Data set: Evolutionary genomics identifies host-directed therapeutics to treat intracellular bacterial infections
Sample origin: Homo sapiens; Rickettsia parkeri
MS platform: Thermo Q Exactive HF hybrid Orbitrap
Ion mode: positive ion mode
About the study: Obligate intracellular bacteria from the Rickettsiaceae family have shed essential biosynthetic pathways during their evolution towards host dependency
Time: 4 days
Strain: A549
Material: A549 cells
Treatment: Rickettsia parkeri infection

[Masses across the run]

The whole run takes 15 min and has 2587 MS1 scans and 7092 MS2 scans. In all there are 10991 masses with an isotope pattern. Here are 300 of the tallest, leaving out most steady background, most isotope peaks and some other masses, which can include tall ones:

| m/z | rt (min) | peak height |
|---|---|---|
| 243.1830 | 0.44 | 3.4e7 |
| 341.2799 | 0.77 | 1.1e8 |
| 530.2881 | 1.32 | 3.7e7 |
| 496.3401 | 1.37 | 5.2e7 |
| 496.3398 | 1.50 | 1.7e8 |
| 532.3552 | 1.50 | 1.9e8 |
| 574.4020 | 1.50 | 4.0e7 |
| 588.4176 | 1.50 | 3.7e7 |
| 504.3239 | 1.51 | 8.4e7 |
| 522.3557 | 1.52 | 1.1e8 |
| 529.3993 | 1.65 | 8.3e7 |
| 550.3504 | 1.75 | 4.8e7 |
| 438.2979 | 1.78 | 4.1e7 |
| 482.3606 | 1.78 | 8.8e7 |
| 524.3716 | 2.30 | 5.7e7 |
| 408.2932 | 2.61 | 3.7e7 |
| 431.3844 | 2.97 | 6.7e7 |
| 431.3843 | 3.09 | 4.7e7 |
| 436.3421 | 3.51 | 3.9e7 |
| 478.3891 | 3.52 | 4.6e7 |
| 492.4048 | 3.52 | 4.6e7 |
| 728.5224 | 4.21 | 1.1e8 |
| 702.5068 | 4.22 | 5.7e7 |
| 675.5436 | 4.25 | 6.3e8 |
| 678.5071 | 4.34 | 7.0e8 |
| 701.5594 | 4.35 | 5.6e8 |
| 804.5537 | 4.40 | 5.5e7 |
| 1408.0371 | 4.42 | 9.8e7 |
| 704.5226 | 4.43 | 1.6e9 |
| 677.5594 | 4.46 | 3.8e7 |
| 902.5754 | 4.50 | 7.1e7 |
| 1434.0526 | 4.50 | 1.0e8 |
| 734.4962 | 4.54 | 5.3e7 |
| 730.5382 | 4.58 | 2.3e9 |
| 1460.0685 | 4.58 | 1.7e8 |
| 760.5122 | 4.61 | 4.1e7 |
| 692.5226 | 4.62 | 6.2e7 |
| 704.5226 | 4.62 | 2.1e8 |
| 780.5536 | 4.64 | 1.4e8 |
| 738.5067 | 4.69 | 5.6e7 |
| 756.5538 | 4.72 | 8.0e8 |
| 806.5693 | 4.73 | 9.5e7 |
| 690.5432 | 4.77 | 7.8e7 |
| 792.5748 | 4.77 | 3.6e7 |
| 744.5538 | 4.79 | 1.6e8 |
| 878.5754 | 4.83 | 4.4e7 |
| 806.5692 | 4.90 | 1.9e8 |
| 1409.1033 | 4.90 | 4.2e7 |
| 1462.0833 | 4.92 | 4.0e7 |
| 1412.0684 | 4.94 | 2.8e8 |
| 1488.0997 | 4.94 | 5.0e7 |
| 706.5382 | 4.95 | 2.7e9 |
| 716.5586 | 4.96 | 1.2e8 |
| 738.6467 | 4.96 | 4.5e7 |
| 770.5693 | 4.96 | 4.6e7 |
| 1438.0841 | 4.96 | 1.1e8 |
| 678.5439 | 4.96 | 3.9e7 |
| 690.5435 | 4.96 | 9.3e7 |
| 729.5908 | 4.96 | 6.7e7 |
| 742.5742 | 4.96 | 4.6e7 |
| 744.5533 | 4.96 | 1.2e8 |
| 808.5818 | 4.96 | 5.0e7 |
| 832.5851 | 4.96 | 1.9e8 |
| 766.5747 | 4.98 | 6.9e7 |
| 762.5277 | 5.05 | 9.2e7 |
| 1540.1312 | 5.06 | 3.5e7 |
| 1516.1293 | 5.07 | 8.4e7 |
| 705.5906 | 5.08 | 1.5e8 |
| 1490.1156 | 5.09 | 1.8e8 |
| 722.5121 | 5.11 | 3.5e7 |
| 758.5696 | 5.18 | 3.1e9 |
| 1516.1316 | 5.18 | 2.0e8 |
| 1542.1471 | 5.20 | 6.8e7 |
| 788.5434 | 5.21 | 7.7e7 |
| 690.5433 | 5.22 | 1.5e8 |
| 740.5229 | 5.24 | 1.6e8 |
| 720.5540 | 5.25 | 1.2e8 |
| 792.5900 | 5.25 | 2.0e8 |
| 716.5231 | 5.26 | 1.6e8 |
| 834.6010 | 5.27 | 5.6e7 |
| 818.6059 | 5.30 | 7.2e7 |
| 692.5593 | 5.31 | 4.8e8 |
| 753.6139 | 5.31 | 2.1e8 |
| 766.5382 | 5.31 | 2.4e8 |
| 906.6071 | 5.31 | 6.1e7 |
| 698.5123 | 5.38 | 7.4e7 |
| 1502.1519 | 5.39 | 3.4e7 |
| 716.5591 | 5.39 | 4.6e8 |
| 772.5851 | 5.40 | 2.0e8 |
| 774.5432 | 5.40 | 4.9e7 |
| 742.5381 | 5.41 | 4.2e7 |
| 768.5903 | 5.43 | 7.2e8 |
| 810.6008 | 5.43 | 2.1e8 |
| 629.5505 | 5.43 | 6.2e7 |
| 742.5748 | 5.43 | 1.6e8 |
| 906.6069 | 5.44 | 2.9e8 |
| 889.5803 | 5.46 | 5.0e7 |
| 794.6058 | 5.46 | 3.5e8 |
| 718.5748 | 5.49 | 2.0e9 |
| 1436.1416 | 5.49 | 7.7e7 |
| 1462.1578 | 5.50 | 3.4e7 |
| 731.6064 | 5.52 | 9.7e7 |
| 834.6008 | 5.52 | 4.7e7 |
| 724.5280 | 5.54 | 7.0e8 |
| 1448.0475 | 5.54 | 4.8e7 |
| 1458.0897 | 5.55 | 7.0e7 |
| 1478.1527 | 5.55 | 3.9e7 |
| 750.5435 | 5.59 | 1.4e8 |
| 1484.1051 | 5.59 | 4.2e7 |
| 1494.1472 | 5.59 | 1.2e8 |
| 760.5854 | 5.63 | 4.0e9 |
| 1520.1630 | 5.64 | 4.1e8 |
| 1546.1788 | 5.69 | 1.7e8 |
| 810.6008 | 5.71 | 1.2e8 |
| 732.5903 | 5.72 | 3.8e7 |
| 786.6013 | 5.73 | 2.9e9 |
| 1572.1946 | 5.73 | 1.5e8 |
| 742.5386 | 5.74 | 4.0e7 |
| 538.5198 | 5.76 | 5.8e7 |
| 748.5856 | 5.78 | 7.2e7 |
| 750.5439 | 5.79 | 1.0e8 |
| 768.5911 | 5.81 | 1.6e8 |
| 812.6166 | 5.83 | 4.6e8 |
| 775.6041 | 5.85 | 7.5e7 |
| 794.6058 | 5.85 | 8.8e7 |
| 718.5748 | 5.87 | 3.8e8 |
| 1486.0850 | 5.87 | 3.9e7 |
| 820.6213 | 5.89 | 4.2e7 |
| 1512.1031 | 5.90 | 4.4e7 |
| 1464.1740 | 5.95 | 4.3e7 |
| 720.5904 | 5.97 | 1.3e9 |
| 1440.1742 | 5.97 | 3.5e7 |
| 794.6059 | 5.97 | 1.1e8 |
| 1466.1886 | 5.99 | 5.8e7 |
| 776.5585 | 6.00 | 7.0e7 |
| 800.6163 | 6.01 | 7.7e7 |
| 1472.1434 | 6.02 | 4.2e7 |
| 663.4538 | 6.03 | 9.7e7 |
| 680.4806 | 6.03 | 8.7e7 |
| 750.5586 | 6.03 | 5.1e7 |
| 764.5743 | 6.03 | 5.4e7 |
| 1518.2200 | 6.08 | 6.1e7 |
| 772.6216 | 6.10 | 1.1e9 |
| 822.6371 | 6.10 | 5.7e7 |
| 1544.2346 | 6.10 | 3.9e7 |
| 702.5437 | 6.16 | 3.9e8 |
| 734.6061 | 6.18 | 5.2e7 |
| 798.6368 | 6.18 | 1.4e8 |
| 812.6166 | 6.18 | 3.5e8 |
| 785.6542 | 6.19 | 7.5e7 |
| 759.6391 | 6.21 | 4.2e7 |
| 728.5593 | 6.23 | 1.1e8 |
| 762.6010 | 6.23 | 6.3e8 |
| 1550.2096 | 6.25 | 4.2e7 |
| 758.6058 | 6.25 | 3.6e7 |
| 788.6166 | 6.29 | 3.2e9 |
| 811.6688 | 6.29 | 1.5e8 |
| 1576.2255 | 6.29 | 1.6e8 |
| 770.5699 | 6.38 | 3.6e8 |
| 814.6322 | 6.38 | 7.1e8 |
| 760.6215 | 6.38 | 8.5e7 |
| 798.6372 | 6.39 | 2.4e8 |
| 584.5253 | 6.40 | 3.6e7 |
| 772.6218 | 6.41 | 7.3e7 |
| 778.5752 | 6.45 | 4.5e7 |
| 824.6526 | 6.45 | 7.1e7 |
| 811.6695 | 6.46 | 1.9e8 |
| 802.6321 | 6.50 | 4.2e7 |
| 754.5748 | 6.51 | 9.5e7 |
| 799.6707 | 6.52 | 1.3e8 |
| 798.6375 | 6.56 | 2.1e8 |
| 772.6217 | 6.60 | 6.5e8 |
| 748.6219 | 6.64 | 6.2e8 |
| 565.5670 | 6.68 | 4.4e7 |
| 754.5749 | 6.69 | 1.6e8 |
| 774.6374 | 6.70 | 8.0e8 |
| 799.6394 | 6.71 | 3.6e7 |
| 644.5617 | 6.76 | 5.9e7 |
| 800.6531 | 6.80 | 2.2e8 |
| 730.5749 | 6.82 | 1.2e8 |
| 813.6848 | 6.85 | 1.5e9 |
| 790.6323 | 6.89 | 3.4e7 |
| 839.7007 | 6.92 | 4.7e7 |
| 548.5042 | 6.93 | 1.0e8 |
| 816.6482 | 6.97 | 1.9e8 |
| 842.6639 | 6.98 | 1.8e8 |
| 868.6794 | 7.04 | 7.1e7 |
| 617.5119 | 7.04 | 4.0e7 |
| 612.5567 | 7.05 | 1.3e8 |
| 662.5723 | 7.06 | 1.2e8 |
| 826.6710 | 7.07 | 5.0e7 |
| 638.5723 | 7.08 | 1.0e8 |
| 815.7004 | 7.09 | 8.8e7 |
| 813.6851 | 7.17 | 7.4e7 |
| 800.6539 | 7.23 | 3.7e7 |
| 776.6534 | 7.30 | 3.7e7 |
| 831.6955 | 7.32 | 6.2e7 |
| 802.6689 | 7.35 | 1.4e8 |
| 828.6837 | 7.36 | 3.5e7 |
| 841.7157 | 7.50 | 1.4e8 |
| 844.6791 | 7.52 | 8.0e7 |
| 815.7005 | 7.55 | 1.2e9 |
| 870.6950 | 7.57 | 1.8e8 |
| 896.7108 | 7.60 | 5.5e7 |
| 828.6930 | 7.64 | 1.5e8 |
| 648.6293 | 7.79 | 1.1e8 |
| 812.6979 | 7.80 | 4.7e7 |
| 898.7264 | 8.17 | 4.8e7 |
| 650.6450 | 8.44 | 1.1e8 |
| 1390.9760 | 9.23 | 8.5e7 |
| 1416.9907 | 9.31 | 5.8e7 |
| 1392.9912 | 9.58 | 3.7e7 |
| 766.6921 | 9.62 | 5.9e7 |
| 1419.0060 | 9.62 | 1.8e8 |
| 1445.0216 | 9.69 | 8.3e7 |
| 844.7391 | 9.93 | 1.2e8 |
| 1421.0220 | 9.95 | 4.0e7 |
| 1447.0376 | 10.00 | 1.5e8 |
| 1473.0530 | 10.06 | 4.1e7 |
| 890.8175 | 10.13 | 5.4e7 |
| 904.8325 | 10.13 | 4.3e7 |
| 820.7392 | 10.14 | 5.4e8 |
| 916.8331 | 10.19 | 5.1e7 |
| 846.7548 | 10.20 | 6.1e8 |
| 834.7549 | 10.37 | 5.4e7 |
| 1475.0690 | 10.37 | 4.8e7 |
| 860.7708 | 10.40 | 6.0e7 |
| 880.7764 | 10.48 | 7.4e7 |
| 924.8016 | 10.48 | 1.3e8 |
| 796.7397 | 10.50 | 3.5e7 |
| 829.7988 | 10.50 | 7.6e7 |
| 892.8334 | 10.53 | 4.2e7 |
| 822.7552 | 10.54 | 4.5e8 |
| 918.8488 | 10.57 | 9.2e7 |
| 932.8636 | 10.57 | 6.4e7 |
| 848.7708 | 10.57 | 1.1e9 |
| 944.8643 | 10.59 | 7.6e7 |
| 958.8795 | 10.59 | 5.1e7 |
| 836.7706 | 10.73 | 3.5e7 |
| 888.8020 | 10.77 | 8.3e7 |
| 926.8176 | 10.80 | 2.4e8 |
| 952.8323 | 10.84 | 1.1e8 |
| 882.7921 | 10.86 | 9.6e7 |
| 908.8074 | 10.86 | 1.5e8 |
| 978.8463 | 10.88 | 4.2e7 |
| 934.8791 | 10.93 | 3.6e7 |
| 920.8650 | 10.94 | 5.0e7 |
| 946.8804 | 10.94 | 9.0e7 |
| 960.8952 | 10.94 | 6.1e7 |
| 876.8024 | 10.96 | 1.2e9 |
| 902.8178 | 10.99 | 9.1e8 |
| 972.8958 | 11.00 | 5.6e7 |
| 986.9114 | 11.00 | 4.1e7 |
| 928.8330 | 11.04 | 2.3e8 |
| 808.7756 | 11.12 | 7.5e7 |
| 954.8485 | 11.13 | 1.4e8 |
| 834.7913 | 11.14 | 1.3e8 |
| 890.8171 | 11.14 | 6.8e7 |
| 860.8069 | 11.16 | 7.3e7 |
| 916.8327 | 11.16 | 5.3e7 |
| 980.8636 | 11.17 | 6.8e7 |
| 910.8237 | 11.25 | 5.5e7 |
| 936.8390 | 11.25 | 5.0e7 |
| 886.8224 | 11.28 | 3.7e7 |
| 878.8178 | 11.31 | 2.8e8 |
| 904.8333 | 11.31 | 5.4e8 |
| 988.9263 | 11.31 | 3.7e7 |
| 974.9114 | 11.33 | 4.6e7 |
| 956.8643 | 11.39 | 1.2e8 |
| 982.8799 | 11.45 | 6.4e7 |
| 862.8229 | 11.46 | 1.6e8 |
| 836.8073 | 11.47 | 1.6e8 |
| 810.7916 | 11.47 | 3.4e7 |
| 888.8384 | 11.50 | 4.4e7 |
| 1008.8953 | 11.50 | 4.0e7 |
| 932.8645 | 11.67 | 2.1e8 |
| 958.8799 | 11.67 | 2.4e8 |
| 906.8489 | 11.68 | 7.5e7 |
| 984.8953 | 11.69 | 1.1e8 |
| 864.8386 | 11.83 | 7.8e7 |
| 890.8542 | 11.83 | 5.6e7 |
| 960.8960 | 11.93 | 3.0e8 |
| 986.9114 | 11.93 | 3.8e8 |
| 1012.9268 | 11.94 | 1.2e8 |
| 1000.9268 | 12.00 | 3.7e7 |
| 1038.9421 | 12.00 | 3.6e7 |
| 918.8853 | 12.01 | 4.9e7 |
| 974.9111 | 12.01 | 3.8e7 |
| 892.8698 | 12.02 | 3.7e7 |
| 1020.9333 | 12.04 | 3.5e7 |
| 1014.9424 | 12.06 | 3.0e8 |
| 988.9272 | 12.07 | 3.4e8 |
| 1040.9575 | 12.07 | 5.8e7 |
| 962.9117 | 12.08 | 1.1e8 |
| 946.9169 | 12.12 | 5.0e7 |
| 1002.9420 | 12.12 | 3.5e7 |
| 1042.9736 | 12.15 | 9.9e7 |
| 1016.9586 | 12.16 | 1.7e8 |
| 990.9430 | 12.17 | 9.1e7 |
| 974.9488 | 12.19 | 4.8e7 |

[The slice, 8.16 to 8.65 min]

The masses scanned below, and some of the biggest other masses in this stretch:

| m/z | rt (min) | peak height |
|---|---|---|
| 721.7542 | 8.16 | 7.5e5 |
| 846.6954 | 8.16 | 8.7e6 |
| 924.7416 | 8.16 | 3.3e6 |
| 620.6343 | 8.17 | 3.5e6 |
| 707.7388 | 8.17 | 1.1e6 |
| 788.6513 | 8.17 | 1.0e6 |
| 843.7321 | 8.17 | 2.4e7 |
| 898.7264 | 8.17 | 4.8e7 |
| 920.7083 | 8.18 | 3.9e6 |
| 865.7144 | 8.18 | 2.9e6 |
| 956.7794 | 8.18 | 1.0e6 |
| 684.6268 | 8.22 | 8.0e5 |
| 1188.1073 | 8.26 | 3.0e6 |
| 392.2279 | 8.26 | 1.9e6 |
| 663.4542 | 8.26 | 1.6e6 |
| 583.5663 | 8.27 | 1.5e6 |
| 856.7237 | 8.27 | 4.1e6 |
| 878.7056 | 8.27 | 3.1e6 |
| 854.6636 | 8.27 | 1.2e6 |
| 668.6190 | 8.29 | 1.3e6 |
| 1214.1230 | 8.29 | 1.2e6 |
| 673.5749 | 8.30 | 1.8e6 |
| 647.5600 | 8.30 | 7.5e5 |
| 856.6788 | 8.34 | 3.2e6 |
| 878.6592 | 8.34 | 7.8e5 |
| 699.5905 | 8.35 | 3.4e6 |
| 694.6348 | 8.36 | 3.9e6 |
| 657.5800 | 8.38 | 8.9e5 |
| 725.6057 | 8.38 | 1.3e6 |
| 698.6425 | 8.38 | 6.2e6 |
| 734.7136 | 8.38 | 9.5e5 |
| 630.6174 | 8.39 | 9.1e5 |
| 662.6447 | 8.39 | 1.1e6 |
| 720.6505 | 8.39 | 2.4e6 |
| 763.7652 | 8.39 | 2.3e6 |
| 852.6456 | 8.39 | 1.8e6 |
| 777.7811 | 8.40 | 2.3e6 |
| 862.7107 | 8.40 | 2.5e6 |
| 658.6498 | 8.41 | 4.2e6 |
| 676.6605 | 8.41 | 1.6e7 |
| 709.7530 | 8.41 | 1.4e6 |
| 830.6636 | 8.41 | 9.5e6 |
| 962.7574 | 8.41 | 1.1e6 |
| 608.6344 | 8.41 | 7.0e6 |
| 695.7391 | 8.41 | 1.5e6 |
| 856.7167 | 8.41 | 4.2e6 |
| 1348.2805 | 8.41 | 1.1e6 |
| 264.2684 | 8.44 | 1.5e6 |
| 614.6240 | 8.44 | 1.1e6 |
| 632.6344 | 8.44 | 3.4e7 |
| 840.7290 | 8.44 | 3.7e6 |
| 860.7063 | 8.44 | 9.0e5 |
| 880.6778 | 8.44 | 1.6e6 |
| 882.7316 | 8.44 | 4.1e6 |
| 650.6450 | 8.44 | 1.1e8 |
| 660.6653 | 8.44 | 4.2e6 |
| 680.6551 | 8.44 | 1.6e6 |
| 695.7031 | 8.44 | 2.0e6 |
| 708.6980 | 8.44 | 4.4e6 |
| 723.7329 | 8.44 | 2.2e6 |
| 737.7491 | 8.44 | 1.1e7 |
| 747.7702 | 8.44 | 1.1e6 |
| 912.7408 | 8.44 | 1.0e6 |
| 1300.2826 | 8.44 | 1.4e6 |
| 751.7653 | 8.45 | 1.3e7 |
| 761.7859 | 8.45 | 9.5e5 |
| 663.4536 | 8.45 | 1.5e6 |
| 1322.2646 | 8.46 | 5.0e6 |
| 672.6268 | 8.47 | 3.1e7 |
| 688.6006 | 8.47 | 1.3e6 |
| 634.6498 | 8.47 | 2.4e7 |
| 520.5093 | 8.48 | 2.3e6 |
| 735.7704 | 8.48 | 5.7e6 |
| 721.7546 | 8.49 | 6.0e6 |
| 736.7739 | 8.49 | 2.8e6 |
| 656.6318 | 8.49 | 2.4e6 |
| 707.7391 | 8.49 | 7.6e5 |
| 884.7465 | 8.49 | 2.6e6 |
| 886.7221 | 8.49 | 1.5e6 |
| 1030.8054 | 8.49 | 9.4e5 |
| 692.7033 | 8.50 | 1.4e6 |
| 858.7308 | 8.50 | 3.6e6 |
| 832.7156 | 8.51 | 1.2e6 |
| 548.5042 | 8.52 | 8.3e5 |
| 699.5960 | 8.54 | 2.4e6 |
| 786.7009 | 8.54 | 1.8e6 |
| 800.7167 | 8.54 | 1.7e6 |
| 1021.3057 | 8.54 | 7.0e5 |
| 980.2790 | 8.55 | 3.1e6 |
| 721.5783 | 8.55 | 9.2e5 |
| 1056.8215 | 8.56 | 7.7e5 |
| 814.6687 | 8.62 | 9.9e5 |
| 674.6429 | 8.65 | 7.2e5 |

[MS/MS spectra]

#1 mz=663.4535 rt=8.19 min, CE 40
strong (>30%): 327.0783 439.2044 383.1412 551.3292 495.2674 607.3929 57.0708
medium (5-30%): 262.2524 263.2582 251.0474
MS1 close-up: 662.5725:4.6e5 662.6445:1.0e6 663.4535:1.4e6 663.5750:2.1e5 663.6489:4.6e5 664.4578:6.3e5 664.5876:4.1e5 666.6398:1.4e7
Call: Ion formula probably C42H64O4P+. This spectrum alone may not be enough to confirm it.

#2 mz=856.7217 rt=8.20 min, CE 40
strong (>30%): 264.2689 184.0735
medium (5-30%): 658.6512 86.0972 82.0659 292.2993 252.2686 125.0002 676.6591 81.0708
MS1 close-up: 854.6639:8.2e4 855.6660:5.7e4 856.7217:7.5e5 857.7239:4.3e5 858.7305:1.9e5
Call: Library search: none. Formula: undetermined. Low-mass fragments fit 86.0972 C5H12N+, 82.0659 C5H8N+, 81.0708 C6H9+.

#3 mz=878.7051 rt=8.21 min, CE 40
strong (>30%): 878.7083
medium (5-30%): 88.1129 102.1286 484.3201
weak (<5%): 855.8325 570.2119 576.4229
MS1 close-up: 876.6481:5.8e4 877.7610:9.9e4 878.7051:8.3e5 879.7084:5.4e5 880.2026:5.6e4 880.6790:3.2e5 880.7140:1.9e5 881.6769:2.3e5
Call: Ion formula probably C50H97NNaO9+. This ion alone may not settle the call.

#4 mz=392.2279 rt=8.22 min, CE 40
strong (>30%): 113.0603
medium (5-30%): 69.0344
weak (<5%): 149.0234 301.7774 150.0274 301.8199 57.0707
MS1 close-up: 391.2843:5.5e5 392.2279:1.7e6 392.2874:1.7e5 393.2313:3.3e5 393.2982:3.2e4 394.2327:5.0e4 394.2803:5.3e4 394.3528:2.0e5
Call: Tentatively C=C(C)C(=O)OCCOCCOCCOCCOCCOC(=O)C(=C)C (C18H30O8, [M+NH4]+). (p = 0.68).
Structure candidates for C18H30O8 [M+NH4]+, most likely first:
- C=C(C)C(=O)OCCOCCOCCOCCOCCOC(=O)C(=C)C: 68%
- none of these: 32%
Assigned peaks:
- 149.0234 C8H5O3+
- 113.0603 C6H9O2+
- 69.0344 C4H5O+

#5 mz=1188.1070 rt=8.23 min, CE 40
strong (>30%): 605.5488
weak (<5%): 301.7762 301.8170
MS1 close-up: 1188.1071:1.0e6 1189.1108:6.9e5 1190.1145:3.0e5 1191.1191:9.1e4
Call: Ion formula probably C74H148NaO8+. This ion alone may not settle the call. Much of the strong signal is not assigned to this ion.

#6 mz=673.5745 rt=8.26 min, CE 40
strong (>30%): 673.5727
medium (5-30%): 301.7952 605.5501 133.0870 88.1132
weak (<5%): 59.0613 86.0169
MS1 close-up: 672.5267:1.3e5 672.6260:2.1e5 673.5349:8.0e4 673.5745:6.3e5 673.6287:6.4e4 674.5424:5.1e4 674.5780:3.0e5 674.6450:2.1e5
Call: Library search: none. Formula: undetermined. Low-mass fragments fit 133.0870 C6H13O3+, 88.1132 C5H14N+, 59.0613 C2H7N2+. Possible markers: 133.0870 (polyethylene glycol unit).

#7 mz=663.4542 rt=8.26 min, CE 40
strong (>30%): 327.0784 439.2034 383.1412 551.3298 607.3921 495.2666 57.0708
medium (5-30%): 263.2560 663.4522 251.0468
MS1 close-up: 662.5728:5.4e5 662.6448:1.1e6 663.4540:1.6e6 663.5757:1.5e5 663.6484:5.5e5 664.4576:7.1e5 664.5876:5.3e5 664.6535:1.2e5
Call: Ion formula probably C42H64O4P+. This spectrum alone may not be enough to confirm it.

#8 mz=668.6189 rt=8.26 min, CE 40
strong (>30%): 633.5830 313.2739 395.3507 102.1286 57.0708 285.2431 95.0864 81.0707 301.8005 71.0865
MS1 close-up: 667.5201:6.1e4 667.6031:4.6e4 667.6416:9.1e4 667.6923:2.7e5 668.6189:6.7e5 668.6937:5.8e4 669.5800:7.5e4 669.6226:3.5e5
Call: Composition C41H82NO5+; not identified further. (p = 1.00).
Assigned peaks:
- 95.0864 C7H11+
- 81.0707 C6H9+
- 71.0865 C5H11+
- 57.0708 C4H9+

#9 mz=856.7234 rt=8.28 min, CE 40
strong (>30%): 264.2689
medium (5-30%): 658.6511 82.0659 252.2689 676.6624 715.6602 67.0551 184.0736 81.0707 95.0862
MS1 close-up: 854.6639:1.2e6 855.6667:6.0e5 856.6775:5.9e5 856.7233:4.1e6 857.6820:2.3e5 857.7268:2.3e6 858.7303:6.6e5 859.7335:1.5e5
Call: Ion formula probably C50H98NO9+.

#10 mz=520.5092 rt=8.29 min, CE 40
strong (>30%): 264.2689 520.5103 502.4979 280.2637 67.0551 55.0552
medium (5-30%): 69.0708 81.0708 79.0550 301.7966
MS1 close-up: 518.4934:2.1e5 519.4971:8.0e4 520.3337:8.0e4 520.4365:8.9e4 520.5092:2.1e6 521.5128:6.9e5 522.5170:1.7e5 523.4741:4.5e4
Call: Composition C34H66NO2+; not identified further. (p = 0.99).
Assigned peaks:
- 520.5103 C34H66NO2+ (precursor)
- 81.0708 C6H9+
- 79.0550 C6H7+
- 69.0708 C5H9+
- 67.0551 C5H7+
- 55.0552 C4H7+

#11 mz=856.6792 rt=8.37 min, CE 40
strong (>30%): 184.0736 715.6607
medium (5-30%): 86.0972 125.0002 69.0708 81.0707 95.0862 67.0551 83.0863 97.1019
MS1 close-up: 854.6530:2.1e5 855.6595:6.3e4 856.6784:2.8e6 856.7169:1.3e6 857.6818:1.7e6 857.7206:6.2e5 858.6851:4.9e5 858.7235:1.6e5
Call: Composition C49H95NO8P+; not identified further. (p = 0.99).
Assigned peaks:
- 184.0736 C5H15NO4P+
- 125.0002 C2H6O4P+
- 97.1019 C7H13+
- 95.0862 C7H11+
- 86.0972 C5H12N+
- 83.0863 C6H11+
- 81.0707 C6H9+
- 69.0708 C5H9+
- 67.0551 C5H7+

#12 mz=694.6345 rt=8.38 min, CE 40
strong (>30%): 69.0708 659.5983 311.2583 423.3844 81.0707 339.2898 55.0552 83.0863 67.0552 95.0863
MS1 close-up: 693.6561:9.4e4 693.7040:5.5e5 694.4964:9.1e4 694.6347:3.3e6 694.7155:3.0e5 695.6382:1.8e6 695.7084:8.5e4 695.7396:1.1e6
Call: Composition C43H84NO5+; not identified further. (p = 0.99). Likely class: Glycerolipids.
Assigned peaks:
- 95.0863 C7H11+
- 83.0863 C6H11+
- 81.0707 C6H9+
- 69.0708 C5H9+
- 67.0552 C5H7+
- 55.0552 C4H7+

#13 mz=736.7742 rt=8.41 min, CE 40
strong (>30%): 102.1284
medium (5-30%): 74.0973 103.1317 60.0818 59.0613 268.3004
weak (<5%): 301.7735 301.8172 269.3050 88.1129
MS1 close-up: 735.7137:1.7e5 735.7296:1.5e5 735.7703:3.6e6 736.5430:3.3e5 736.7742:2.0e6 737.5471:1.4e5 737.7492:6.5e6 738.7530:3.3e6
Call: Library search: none. Formula: undetermined. Low-mass fragments fit 102.1284 C6H16N+, 74.0973 C4H12N+, 59.0613 C2H7N2+.

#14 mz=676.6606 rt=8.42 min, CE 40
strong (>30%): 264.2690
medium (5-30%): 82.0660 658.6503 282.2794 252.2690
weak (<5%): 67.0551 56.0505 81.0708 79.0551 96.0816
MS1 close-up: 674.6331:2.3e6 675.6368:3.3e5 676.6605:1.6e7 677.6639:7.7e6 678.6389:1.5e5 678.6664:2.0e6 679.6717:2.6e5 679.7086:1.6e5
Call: Cer 18:1;O2/26:1, C44H85NO3, [M+H]+; ceramide by its class-specific fragments. Double-bond positions are not determined.
Assigned peaks:
- 82.0660 C5H8N+
- 81.0708 C6H9+
- 67.0551 C5H7+
- 56.0505 C3H6N+

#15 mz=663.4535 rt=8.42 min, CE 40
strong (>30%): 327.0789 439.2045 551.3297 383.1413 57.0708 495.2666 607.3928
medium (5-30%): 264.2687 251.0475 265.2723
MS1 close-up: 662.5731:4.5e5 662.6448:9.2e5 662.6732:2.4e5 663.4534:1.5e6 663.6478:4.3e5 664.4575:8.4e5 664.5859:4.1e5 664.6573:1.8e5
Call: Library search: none. Formula candidates: C44H59N2O3+, score 0.08. Low-mass fragments fit 57.0708 C4H9+.

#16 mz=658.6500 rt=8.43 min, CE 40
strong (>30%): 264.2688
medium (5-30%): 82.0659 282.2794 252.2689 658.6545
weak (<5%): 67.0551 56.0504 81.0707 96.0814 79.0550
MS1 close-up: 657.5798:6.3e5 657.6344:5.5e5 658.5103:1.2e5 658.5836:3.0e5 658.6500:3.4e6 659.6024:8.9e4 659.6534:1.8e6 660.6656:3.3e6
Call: Elutes with scan 14, and the two masses fit one molecule, C44H85NO3, as [M+H]+ there and [M+H-H2O]+ here. Cer 18:1;O2/26:1, C44H85NO3, [M+H-H2O]+; ceramide by its class-specific fragments.
Assigned peaks:
- 658.6545 C44H84NO2+ (precursor)
- 82.0659 C5H8N+
- 67.0551 C5H7+
- 56.0504 C3H6N+

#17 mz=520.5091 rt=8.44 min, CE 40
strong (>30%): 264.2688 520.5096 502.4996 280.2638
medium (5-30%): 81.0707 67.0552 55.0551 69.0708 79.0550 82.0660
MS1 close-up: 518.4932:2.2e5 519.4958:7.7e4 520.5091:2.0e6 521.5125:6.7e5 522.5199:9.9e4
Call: Composition C34H66NO2+; not identified further. (p = 0.99).
Assigned peaks:
- 520.5096 C34H66NO2+ (precursor)
- 82.0660 C5H8N+
- 81.0707 C6H9+
- 79.0550 C6H7+
- 69.0708 C5H9+
- 67.0552 C5H7+
- 55.0551 C4H7+

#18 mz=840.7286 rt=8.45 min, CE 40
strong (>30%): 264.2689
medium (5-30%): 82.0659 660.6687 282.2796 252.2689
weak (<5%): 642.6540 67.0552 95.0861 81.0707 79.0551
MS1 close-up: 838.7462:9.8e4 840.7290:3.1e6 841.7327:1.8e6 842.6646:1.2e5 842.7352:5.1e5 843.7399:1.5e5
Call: The fragments point to hexosylceramide: HexCer 18:1;O2/26:0, C50H97NO8, [M+H]+.
Assigned peaks:
- 660.6687 C44H86NO2+
- 95.0861 C7H11+
- 82.0659 C5H8N+
- 67.0552 C5H7+

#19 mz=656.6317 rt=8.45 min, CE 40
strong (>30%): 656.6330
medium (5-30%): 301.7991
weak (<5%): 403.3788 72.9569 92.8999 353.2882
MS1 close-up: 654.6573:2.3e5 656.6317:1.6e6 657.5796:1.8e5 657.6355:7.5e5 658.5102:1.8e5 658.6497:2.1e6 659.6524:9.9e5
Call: Likely inorganic or metal-containing ion. (p = 0.65)

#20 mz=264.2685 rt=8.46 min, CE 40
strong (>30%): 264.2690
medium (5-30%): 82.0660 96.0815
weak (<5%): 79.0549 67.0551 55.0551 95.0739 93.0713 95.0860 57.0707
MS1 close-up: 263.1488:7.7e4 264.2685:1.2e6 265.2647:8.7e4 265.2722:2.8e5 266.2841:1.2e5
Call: Composition C18H34N+; not identified further. May be an in-source fragment. (p = 0.96).
Assigned peaks:
- 264.2690 C18H34N+ (precursor)
- 96.0815 C6H10N+
- 95.0860 C7H11+
- 93.0713 C7H9+
- 82.0660 C5H8N+
- 79.0549 C6H7+
- 67.0551 C5H7+
- 57.0707 C4H9+
- 55.0551 C4H7+

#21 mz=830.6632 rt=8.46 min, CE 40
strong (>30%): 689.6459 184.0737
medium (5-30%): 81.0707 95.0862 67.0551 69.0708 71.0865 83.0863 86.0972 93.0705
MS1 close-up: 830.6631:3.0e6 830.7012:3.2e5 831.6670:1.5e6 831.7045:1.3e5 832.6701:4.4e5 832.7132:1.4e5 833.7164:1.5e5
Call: Composition C47H93NO8P+; not identified further. (p = 0.99).
Assigned peaks:
- 184.0737 C5H15NO4P+
- 95.0862 C7H11+
- 93.0705 C7H9+
- 86.0972 C5H12N+
- 83.0863 C6H11+
- 81.0707 C6H9+
- 71.0865 C5H11+
- 69.0708 C5H9+
- 67.0551 C5H7+

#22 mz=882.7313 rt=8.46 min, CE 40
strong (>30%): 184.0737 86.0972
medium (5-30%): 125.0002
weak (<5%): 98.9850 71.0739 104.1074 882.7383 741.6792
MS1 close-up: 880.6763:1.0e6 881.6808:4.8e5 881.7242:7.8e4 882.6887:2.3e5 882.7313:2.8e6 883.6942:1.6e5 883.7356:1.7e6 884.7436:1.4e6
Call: Level 3: PC O-44:3 | C52H100NO7P | [M+H]+. Sum composition; the individual chains are not resolved.
Assigned peaks:
- 882.7383 C52H101NO7P+ (precursor)
- 184.0737 C5H15NO4P+
- 125.0002 C2H6O4P+
- 86.0972 C5H12N+

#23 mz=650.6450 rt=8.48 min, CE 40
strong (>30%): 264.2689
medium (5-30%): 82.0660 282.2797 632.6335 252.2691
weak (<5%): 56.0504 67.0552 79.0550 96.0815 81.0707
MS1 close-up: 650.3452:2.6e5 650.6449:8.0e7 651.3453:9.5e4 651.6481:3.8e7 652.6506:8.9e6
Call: Level 3: Cer 18:1;O2/24:0 | C42H83NO3 | [M+H]+.
Assigned peaks:
- 96.0815 C6H10N+
- 82.0660 C5H8N+
- 79.0550 C6H7+
- 67.0552 C5H7+
- 56.0504 C3H6N+

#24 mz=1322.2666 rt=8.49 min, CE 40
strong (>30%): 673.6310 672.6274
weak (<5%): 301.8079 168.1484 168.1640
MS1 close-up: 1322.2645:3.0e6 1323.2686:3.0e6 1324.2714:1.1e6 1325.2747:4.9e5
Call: Appears at about the same time as scan 23, and together they fit one molecule, C42H83NO3, as [M+H]+ there and [2M+Na]+ here. So this ion is probably C84H166N2NaO6+.

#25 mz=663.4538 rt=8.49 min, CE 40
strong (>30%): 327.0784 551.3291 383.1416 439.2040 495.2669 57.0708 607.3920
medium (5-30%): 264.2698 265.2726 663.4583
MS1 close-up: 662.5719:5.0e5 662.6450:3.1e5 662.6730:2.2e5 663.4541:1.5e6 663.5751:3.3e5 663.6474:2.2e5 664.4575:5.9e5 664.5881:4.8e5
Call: Ion formula probably C42H64O4P+. This spectrum alone may not be enough to confirm it.

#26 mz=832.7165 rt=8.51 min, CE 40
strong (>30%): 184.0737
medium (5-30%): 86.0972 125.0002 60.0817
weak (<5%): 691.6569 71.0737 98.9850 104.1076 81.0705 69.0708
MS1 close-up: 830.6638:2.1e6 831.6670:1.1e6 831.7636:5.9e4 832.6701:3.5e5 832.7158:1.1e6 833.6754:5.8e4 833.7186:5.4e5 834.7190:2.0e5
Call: Level 3: PC O-40:0 | C48H98NO7P | [M+H]+. Only the total of carbons and double bonds is known.
Assigned peaks:
- 184.0737 C5H15NO4P+
- 125.0002 C2H6O4P+
- 86.0972 C5H12N+
- 60.0817 C3H10N+

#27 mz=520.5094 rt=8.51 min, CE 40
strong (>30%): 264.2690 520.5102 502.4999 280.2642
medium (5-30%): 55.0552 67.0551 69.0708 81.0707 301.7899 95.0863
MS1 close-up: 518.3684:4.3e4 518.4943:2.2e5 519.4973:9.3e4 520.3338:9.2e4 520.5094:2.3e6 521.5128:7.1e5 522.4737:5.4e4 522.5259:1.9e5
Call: Composition C34H66NO2+; not identified further. (p = 0.99).
Assigned peaks:
- 520.5102 C34H66NO2+ (precursor)
- 502.4999 C34H64NO+ (H2O lost)
- 95.0863 C7H11+
- 81.0707 C6H9+
- 69.0708 C5H9+
- 67.0551 C5H7+
- 55.0552 C4H7+

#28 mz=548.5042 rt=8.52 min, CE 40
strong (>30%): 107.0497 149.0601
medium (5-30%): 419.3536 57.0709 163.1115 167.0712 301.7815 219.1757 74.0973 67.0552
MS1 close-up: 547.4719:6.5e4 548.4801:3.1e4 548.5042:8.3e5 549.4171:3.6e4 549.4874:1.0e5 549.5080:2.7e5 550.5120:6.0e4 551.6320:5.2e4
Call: Likely Irganox 1076, CCCCCCCCCCCCCCCCCCOC(=O)CCc1cc(C(C)(C)C)c(O)c(C(C)(C)C)c1 or a close isomer (C35H62O3, [M+NH4]+). (p = 0.80). Likely class: Fatty Acyls.
Assigned peaks:
- 419.3536 C27H47O3+
- 219.1757 C15H23O+
- 167.0712 C9H11O3+
- 149.0601 C9H9O2+
- 107.0497 C7H7O+
- 67.0552 C5H7+
- 57.0709 C4H9+

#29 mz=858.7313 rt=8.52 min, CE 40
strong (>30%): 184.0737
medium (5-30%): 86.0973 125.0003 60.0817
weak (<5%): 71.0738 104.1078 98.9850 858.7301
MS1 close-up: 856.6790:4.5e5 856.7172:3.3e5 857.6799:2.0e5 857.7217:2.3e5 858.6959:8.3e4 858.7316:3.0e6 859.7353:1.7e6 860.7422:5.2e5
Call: ether phosphatidylcholine; PC O-42:1; C50H100NO7P; [M+H]+.
Assigned peaks:
- 858.7301 C50H101NO7P+ (precursor)
- 184.0737 C5H15NO4P+
- 125.0003 C2H6O4P+
- 86.0973 C5H12N+
- 60.0817 C3H10N+

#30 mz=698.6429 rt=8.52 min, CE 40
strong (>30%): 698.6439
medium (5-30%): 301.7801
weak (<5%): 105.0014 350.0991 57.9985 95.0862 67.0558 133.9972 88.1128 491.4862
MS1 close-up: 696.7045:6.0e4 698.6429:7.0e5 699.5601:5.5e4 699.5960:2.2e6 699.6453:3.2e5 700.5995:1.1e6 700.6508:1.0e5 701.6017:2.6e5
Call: Elutes with scan 14, and together they fit one molecule, C44H85NO3, as [M+H]+ there and [M+Na]+ here. The ion is then C44H85NNaO3+.

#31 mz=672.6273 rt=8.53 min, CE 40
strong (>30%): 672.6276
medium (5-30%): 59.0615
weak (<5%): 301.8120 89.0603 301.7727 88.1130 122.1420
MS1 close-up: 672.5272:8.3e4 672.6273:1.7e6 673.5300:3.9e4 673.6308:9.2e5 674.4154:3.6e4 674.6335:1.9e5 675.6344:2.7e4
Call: Comes out with scan 23, and together they fit one molecule, C42H83NO3, as [M+H]+ there and [M+Na]+ here. The ion is then C42H83NNaO3+.

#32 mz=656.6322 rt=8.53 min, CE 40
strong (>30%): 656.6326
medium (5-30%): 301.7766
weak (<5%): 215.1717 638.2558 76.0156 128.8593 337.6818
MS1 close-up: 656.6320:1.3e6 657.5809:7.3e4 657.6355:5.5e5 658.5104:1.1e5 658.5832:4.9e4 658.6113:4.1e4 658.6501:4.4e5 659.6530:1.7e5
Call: Composition C42H83NNaO2+; not identified further. This ion alone may not settle the call.

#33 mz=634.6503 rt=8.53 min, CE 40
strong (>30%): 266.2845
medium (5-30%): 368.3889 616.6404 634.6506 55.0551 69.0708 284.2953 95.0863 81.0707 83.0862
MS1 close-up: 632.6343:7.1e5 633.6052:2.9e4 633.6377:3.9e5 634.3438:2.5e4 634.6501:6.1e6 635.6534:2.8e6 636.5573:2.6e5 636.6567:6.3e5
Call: Composition C42H84NO2+; not identified further.

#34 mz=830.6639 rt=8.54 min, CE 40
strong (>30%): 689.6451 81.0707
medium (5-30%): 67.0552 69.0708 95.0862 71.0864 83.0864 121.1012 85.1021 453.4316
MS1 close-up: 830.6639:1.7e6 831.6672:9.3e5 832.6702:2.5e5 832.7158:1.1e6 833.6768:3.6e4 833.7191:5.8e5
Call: Composition C47H93NO8P+; not identified further. (p = 0.99).
Assigned peaks:
- 121.1012 C9H13+
- 95.0862 C7H11+
- 85.1021 C6H13+
- 83.0864 C6H11+
- 81.0707 C6H9+
- 71.0864 C5H11+
- 69.0708 C5H9+
- 67.0552 C5H7+

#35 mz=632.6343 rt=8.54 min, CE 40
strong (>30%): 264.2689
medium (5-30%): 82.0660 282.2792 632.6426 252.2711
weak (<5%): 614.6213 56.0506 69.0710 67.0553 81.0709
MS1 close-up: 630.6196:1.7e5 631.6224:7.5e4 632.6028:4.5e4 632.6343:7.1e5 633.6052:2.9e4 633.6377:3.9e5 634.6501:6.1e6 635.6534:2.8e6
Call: Appears at about the same time as scan 23, and together they fit one molecule, C42H83NO3, as [M+H]+ there and [M+H-H2O]+ here. Cer 18:1;O2/24:0, C42H83NO3, [M+H-H2O]+; ceramide by its class-specific fragments.
Assigned peaks:
- 632.6426 C42H82NO2+ (precursor)
- 252.2711 C17H34N+
- 82.0660 C5H8N+
- 81.0709 C6H9+
- 69.0710 C5H9+
- 67.0553 C5H7+
- 56.0506 C3H6N+

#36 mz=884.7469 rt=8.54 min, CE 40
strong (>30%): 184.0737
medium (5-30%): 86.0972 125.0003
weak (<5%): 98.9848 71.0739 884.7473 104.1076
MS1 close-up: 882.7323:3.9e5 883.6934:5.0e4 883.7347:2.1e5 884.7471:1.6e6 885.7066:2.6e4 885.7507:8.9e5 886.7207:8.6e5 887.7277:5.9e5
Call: [M+H]+ of PC O-44:2, C52H102NO7P (rule-based lipid annotation). Sum composition; the individual chains are not resolved.
Assigned peaks:
- 884.7473 C52H103NO7P+ (precursor)
- 184.0737 C5H15NO4P+
- 125.0003 C2H6O4P+
- 86.0972 C5H12N+

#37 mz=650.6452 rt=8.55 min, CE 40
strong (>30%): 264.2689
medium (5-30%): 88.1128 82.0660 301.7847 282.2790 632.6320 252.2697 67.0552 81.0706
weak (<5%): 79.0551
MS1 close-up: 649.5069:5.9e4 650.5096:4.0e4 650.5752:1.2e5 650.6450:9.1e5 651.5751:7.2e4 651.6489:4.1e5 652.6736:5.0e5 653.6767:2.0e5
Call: Composition C42H84NO3+; not identified further.

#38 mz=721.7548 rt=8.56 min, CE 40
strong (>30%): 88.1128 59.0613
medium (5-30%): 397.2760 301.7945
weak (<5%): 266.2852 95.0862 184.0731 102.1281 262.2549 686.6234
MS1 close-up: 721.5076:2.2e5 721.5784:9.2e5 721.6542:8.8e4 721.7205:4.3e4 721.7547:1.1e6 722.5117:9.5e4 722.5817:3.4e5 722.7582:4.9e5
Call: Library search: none. Formula candidates: C47H97N2O2+, score 0.89. Assuming C47H97N2O2+: fragment formulas: 88.1128 C5H14N+, 59.0613 C2H7N2+. The spectrum may be mixed.

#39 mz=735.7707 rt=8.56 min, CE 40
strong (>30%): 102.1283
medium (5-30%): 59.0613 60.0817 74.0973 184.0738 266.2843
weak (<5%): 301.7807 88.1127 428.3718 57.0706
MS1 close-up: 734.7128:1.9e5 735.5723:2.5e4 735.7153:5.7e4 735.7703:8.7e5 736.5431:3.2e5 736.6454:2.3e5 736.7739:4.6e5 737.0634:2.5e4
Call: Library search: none. Formula candidates: C48H99N2O2+, score 0.86. Assuming C48H99N2O2+: fragments: 102.1283 C6H16N+, 74.0973 C4H12N+, 60.0817 C3H10N+, 59.0613 C2H7N2+.

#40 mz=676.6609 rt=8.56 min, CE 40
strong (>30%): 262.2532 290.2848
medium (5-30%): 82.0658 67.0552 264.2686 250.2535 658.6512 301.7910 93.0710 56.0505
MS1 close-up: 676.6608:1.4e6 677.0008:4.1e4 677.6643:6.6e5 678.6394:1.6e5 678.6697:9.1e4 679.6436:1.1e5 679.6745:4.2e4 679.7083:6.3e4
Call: Composition C44H86NO3+; not identified further.

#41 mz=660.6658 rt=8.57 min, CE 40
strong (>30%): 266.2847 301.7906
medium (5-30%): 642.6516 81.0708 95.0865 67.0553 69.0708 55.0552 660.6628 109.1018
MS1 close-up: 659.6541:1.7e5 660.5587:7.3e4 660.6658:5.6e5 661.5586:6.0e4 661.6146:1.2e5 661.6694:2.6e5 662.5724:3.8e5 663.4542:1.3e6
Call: Composition C44H86NO2+; not identified further.

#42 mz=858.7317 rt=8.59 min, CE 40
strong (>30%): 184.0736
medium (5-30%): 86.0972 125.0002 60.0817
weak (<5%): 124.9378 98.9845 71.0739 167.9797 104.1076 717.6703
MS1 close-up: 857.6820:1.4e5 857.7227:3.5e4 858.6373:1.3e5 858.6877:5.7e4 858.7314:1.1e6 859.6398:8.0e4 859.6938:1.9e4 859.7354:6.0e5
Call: ether phosphatidylcholine; PC O-42:1; C50H100NO7P; [M+H]+.
Assigned peaks:
- 184.0736 C5H15NO4P+
- 125.0002 C2H6O4P+
- 86.0972 C5H12N+
- 60.0817 C3H10N+

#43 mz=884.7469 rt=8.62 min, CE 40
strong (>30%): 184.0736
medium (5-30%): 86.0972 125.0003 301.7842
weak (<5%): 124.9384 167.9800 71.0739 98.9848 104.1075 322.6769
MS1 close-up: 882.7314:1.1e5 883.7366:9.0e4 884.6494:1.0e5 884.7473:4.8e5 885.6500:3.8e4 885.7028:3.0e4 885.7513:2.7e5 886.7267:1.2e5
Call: Level 3: PC O-44:2 | C52H102NO7P | [M+H]+.
Assigned peaks:
- 184.0736 C5H15NO4P+
- 125.0003 C2H6O4P+
- 86.0972 C5H12N+

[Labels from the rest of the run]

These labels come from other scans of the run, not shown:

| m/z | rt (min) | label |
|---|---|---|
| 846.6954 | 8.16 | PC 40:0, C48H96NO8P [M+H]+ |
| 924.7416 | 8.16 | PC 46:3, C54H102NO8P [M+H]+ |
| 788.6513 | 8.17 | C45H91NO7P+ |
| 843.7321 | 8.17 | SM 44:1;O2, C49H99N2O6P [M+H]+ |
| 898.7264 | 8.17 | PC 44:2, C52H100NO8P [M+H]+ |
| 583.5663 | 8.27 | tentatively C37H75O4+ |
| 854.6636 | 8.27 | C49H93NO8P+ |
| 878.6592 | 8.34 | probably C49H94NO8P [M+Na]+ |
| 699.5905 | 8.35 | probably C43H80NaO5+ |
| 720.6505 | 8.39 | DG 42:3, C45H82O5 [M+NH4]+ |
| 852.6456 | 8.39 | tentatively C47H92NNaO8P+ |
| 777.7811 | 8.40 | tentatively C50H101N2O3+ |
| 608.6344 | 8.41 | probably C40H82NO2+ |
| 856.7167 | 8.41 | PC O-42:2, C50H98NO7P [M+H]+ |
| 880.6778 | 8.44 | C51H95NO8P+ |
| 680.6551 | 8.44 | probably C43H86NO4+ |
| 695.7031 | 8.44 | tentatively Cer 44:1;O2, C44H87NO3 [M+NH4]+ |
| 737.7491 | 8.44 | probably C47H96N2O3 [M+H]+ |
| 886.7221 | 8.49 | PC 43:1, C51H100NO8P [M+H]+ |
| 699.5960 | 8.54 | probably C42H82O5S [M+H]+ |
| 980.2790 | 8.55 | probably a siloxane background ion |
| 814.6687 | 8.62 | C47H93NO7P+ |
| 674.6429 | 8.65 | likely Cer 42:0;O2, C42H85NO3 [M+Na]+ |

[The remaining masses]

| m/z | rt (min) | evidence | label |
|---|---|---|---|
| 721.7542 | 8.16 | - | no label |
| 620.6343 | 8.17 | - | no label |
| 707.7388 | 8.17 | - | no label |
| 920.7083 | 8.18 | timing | probably [M+Na]+ of the molecule that gives 898.7264 (PC 44:2) |
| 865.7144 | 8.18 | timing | probably [M+Na]+ of the molecule that gives 843.7321 (SM 44:1;O2) |
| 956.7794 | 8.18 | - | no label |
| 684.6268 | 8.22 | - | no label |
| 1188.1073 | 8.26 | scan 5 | tentatively C74H148NaO8+ (the spectrum may be mixed) |
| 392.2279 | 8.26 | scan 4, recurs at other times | tentatively C=C(C)C(=O)OCCOCCOCCOCCOCCOC(=O)C(=C)C, C18H30O8 [M+NH4]+, usually a lab contaminant (perhaps background, or a peak's tail) |
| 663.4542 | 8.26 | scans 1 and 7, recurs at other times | tentatively C42H64O4P+ (perhaps background, or a peak's tail) |
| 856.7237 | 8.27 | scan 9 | tentatively C50H98NO9+ |
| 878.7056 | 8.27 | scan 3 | tentatively C50H97NNaO9+ |
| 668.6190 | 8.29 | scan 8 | C41H82NO5+ |
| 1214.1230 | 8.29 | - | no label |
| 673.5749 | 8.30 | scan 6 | no label |
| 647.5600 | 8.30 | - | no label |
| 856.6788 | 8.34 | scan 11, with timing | probably [M+H]+ of the molecule that gives 878.6592 (C49H94NO8P) |
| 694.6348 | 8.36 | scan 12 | C43H84NO5+ |
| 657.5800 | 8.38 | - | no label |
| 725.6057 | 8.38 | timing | probably [M+Na]+ of the molecule that gives 720.6505 (DG 42:3) |
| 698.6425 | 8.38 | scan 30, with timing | probably [M+Na]+ of the molecule that gives 676.6605 (Cer 18:1;O2/26:1) |
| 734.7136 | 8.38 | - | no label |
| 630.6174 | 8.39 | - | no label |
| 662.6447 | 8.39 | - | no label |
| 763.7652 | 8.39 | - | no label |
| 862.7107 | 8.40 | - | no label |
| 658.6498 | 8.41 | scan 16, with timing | probably [M+H-H2O]+ of the molecule that gives 676.6605 (Cer 18:1;O2/26:1) |
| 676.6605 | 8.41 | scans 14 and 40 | Cer 18:1;O2/26:1, C44H85NO3 [M+H]+ |
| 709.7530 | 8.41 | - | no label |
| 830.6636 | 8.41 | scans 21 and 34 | C47H93NO8P+ |
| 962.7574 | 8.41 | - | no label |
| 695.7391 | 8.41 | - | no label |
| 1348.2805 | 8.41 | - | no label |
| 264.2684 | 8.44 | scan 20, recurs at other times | C18H34N+ (perhaps background, or a peak's tail) |
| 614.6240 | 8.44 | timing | probably [M+H-2H2O]+ of the molecule that gives 650.6450 (Cer 18:1;O2/24:0) |
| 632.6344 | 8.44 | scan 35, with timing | probably [M+H-H2O]+ of the molecule that gives 650.6450 (Cer 18:1;O2/24:0) |
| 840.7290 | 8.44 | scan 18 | HexCer 18:1;O2/26:0, C50H97NO8 [M+H]+ |
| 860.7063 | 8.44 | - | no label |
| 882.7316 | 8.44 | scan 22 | PC O-44:3, C52H100NO7P [M+H]+ |
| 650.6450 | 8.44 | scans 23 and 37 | Cer 18:1;O2/24:0, C42H83NO3 [M+H]+ |
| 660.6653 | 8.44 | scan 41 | probably C44H86NO2+ |
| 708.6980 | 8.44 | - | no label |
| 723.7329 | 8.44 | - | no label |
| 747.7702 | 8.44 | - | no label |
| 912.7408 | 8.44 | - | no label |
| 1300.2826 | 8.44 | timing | probably [2M+H]+ of the molecule that gives 650.6450 (Cer 18:1;O2/24:0) |
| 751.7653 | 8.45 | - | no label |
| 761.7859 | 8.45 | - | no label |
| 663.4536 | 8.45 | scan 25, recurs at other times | tentatively C42H64O4P+ (perhaps background, or a peak's tail) |
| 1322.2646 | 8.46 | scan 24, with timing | probably [2M+Na]+ of the molecule that gives 650.6450 (Cer 18:1;O2/24:0) |
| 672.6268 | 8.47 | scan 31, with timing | probably [M+Na]+ of the molecule that gives 650.6450 (Cer 18:1;O2/24:0) |
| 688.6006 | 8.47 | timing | probably [M+K]+ of the molecule that gives 650.6450 (Cer 18:1;O2/24:0) |
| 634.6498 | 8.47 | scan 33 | probably C42H84NO2+ |
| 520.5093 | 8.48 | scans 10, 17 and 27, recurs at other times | C34H66NO2+ (perhaps background, or a peak's tail) |
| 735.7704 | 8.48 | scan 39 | no label |
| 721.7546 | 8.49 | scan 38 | no label |
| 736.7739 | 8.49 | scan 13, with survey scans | probably an isotope peak of 735.7704 |
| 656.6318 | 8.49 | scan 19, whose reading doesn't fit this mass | no label |
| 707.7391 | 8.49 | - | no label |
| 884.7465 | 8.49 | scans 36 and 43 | PC O-44:2, C52H102NO7P [M+H]+ |
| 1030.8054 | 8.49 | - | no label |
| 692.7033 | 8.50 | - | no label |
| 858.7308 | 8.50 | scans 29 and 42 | PC O-42:1, C50H100NO7P [M+H]+ |
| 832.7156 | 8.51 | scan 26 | PC O-40:0, C48H98NO7P [M+H]+ |
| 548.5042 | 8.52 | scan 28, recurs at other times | likely Irganox 1076 or an isomer, C35H62O3 [M+NH4]+, usually a lab contaminant (perhaps background, or a peak's tail) |
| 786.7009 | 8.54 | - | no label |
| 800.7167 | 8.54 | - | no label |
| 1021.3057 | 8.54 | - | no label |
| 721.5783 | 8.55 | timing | probably [M+Na]+ of the molecule that gives 699.5960 (C42H82O5S) |
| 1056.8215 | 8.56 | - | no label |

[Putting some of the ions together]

- At 8.17 min, 2 masses probably come from one molecule, PC 44:2 (C52H100NO8P): 898.7264 [M+H]+ and 920.7083 [M+Na]+.
- At 8.17 min, 2 masses probably come from one molecule, SM 44:1;O2 (C49H99N2O6P): 843.7321 [M+H]+ and 865.7144 [M+Na]+.
- At 8.34 min, 2 masses probably come from one molecule, C49H94NO8P: 878.6592 [M+Na]+ and 856.6788 [M+H]+.
- At 8.39 min, 2 masses probably come from one molecule, DG 42:3 (C45H82O5): 720.6505 [M+NH4]+ and 725.6057 [M+Na]+.
- At 8.41 min, 3 masses probably come from one molecule, Cer 18:1;O2/26:1 (C44H85NO3): 676.6605 [M+H]+, 698.6425 [M+Na]+ and 658.6498 [M+H-H2O]+.
- At 8.44 min, 7 masses probably come from one molecule, Cer 18:1;O2/24:0 (C42H83NO3): 650.6450 [M+H]+, 672.6268 [M+Na]+, 688.6006 [M+K]+, 632.6344 [M+H-H2O]+, 614.6240 [M+H-2H2O]+, 1300.2826 [2M+H]+ and 1322.2646 [2M+Na]+.
- At 8.54 min, 2 masses probably come from one molecule, C42H82O5S: 699.5960 [M+H]+ and 721.5783 [M+Na]+.